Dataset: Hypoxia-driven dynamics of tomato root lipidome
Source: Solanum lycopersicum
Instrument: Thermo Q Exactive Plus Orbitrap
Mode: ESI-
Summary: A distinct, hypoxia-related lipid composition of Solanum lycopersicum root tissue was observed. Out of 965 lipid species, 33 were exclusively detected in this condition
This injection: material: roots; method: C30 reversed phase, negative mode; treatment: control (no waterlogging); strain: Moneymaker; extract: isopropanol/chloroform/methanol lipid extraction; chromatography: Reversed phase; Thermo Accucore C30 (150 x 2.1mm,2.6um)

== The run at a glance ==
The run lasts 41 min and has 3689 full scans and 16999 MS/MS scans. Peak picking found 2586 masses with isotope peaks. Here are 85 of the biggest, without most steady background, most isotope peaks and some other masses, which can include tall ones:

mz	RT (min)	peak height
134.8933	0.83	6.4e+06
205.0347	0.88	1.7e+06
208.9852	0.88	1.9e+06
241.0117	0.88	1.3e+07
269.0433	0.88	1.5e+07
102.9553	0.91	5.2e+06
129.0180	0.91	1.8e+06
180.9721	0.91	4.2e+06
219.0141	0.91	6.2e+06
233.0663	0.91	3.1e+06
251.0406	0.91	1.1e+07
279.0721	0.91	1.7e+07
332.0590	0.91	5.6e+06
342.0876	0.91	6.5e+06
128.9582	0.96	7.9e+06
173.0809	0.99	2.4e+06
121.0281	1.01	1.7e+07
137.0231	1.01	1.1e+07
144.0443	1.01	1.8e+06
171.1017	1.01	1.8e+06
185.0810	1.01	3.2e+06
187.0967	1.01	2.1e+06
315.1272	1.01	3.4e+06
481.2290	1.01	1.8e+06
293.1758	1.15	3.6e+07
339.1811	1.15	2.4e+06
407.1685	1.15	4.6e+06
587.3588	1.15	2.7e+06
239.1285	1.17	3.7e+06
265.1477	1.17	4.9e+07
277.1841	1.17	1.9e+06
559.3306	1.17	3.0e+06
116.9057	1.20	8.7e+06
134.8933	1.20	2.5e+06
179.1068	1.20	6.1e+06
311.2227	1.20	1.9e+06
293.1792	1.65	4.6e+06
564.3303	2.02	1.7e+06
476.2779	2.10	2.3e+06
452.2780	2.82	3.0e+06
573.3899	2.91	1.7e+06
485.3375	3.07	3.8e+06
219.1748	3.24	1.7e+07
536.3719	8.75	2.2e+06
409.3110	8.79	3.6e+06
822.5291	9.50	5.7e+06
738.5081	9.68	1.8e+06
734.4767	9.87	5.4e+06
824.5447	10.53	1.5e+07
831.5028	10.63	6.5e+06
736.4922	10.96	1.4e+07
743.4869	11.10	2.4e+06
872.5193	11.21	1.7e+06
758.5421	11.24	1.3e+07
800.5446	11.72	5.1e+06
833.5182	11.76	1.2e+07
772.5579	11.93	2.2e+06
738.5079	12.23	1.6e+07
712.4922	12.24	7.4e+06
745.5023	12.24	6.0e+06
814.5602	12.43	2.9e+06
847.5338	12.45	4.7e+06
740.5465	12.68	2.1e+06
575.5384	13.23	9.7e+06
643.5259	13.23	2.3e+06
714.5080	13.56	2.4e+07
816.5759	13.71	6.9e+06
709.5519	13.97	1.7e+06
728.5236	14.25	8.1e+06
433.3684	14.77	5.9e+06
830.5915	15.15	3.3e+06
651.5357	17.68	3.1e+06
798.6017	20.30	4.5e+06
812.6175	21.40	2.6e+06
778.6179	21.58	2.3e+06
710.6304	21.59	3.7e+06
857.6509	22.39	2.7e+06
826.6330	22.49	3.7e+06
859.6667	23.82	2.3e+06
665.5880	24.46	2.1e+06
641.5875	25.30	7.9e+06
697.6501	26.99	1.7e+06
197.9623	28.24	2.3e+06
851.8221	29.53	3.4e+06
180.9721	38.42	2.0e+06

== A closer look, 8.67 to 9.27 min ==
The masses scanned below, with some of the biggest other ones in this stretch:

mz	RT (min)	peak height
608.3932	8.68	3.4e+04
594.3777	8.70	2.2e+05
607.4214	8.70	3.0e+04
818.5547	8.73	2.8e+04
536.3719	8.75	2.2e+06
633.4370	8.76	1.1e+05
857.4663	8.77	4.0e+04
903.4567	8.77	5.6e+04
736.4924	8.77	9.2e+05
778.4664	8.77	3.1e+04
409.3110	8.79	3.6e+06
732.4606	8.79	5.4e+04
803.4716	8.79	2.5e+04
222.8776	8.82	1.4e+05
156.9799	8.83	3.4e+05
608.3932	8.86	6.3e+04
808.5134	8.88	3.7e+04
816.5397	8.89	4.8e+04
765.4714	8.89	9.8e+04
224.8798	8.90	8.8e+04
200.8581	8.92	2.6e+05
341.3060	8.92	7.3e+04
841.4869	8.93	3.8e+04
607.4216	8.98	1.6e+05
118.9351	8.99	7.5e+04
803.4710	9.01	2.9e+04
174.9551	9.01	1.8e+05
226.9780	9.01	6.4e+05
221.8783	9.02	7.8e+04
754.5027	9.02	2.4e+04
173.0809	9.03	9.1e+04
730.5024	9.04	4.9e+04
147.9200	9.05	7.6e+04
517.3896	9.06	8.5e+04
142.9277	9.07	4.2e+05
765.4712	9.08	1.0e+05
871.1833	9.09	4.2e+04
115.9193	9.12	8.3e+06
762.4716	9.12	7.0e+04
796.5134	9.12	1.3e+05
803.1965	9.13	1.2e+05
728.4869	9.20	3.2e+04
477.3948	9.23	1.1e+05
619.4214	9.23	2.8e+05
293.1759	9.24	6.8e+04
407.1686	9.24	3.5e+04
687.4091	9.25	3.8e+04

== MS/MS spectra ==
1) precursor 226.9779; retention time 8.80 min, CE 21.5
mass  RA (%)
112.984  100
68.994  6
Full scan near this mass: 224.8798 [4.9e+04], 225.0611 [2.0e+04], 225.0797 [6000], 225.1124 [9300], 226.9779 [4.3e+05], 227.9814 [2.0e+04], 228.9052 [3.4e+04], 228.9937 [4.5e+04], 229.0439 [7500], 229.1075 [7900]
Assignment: Reads as inorganic or metal-containing ion. Confidence 0.65.

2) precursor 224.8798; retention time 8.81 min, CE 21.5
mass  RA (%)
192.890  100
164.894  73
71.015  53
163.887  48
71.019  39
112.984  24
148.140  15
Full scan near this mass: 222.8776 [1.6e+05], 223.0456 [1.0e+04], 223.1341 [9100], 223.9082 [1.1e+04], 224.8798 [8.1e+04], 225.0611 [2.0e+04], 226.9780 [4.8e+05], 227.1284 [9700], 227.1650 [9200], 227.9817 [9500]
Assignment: Reads as inorganic or metal-containing ion. Confidence 0.80.

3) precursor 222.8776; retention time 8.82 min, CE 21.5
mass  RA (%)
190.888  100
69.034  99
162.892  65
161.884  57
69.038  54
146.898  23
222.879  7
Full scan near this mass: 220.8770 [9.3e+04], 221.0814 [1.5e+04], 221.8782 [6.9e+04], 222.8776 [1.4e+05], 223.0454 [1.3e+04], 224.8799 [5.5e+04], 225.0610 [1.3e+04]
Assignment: Reads as inorganic or metal-containing ion. Confidence 0.80.

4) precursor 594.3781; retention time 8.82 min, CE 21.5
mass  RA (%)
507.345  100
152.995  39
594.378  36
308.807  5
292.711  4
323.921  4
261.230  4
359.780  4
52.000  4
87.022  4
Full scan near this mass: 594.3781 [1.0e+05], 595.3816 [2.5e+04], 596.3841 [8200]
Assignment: Likely the lipid LPS 23:0 (C29H58NO9P, [M-H]-). Confidence 0.74.
Fragment ions:
- 152.995 = C3H6O5P-
- 507.345 = C26H52O7P- loss of C3H5NO2
- 594.378 = precursor

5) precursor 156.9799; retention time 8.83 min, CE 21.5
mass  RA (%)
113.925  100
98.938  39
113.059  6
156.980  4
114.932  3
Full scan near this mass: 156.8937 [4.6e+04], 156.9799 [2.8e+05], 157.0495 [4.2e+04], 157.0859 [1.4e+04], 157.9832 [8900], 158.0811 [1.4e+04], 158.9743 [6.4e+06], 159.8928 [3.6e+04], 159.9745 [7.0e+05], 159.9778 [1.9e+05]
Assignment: Reads as inorganic or metal-containing ion. Confidence 0.80.

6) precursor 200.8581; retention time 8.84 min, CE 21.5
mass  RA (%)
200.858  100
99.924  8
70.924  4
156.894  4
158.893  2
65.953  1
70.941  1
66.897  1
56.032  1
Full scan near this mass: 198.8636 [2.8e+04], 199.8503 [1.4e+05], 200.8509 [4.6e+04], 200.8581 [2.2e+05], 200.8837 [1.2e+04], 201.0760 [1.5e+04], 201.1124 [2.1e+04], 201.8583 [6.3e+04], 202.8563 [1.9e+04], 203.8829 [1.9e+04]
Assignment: Reads as inorganic or metal-containing ion. Confidence 0.80.

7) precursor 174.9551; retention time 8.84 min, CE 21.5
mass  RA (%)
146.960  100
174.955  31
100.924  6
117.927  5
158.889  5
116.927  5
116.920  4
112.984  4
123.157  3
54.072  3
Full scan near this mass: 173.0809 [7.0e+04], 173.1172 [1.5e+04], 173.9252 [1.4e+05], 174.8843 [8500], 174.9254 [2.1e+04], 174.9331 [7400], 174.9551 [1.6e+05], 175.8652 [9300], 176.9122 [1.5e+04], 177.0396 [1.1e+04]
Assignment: Reads as inorganic or metal-containing ion. Confidence 0.80.

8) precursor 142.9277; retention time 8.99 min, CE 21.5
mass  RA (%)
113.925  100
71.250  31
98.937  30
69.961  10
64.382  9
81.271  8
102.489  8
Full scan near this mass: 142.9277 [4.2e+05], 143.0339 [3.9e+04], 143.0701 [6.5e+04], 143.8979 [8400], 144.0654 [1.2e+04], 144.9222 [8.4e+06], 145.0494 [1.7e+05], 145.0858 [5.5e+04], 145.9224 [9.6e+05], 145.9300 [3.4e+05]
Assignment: Reads as inorganic or metal-containing ion. Confidence 0.80.

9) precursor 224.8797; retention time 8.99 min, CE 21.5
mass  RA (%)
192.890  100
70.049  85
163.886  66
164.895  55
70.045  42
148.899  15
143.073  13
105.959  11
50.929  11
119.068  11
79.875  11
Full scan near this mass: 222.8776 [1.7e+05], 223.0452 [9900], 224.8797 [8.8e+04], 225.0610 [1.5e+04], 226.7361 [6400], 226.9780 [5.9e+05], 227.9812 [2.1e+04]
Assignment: Reads as inorganic or metal-containing ion. Confidence 0.80.

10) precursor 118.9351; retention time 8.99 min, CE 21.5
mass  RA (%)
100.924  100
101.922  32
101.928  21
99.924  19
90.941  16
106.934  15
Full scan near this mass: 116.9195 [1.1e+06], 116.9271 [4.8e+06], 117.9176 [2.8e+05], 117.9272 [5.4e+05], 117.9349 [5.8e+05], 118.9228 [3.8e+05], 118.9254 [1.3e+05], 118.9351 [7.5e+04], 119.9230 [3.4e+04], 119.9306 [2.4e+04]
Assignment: Reads as inorganic or metal-containing ion. This scan alone may not settle the call. Confidence 0.78. The spectrum may be mixed.

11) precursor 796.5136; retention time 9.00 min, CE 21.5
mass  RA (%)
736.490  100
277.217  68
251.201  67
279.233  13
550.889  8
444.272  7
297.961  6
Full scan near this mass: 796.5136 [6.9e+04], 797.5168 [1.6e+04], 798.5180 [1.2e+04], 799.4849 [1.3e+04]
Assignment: PC 16:2_18:3, C42H74NO8P, [M+HCOO]-; phosphatidylcholine by its class-specific fragments.
Fragment ions:
- 251.201 = C16H27O2-
- 277.217 = C18H29O2-
- 279.233 = C18H31O2-
- 444.272 = C19H43NO8P-
- 736.490 = C41H71NO8P- loss of C2H4O2

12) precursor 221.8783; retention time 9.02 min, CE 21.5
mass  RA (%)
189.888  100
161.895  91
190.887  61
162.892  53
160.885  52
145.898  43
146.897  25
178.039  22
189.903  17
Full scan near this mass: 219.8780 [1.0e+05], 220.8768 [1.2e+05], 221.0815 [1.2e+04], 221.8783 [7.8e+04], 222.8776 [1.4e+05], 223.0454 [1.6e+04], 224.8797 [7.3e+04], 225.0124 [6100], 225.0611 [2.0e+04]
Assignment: Reads as inorganic or metal-containing ion. Confidence 0.80.

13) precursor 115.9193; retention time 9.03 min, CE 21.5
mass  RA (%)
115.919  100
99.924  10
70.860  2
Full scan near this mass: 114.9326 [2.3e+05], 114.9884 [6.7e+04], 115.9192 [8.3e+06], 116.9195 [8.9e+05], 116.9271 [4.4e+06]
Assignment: Reads as inorganic or metal-containing ion. This scan alone may not settle the call. Confidence 0.78.

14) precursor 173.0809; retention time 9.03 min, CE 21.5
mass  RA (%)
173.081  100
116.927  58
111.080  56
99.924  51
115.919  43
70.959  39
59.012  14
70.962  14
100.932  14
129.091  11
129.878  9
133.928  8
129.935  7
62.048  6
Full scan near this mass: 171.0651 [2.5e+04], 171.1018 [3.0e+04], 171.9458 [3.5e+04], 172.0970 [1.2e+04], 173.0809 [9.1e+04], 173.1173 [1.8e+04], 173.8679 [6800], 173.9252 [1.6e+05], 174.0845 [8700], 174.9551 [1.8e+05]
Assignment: Reads as inorganic or metal-containing ion. This scan alone may not settle the call. Confidence 0.78.

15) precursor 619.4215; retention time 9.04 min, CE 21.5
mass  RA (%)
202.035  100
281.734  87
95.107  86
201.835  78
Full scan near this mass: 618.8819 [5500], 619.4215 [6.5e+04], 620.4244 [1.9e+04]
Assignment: Tentative composition C36H59O8-. This scan alone may not settle the call. Much of the strong signal is not assigned to this ion.

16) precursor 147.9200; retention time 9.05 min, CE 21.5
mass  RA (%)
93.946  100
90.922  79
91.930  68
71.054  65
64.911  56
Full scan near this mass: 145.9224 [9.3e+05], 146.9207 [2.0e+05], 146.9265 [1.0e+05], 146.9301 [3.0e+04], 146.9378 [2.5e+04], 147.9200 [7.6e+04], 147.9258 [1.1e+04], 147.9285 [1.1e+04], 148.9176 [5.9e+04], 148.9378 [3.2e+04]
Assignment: Reads as inorganic or metal-containing ion. Confidence 0.65.

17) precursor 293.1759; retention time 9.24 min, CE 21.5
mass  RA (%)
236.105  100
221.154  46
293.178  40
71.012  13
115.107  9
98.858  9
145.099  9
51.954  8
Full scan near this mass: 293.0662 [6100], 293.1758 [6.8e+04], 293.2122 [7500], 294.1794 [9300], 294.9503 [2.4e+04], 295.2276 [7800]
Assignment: Ion C17H25O4-, likely [M-H]- of C17H26O4; structure open. Confidence 0.97.
Fragment ions:
- 221.154 = C14H21O2- loss of C3H4O2
- 236.105 = C13H16O4-•
- 293.178 = precursor
Possible structures for C17H26O4 [M-H]- (probability):
- CC(C)(C)C1=CC(O)(CCC(=O)O)C=C(C(C)(C)C)C1=O (0.36)
- CCOC(=O)C1=CC(O)(C(C)(C)C)C(=O)C(C(C)(C)C)=C1 (0.04)
- (3,5-ditert-butyl-4-hydroxyphenyl) 3-hydroxypropanoate, CC(C)(C)c1cc(OC(=O)CCO)cc(C(C)(C)C)c1O (0.04)
- none of these (0.56)

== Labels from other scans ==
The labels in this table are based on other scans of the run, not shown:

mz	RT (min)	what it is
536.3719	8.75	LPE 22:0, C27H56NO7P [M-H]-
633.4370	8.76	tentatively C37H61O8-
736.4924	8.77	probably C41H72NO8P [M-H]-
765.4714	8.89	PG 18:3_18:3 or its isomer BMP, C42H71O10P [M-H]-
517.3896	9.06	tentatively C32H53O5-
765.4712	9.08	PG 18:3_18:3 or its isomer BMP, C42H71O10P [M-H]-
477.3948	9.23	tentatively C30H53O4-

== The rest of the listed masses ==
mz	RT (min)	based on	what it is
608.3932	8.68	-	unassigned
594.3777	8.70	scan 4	likely LPS 23:0, C29H58NO9P [M-H]-
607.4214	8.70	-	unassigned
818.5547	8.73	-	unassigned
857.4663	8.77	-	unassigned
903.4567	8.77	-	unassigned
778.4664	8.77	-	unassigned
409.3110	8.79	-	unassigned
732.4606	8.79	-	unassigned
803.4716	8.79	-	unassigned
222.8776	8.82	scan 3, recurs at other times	probably an inorganic or metal-containing ion (perhaps background, or a peak's tail)
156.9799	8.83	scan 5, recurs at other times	probably an inorganic or metal-containing ion (perhaps background, or a peak's tail)
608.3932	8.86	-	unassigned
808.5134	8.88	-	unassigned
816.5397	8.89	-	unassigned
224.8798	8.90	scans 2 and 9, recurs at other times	probably an inorganic or metal-containing ion (perhaps background, or a peak's tail)
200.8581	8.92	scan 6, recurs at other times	probably an inorganic or metal-containing ion (perhaps background, or a peak's tail)
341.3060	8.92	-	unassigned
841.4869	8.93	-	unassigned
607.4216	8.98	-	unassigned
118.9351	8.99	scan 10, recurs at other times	probably an inorganic or metal-containing ion (perhaps background, or a peak's tail)
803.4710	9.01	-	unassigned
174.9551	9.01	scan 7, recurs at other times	probably an inorganic or metal-containing ion (perhaps background, or a peak's tail)
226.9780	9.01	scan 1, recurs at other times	probably an inorganic or metal-containing ion (perhaps background, or a peak's tail)
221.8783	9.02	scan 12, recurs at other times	probably an inorganic or metal-containing ion (perhaps background, or a peak's tail)
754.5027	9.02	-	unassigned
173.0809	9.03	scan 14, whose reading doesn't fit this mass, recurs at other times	unassigned (perhaps background, or a peak's tail)
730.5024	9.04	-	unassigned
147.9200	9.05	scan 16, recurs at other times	probably an inorganic or metal-containing ion (perhaps background, or a peak's tail)
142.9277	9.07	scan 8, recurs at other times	probably an inorganic or metal-containing ion (perhaps background, or a peak's tail)
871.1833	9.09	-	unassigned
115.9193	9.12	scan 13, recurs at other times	probably an inorganic or metal-containing ion (perhaps background, or a peak's tail)
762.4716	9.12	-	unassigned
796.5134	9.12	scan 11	PC 16:2_18:3, C42H74NO8P [M+HCOO]-
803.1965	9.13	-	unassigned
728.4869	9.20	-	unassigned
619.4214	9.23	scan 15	tentatively C36H59O8- (the spectrum may be mixed)
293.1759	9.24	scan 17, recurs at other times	probably C17H26O4 [M-H]- (perhaps background, or a peak's tail)
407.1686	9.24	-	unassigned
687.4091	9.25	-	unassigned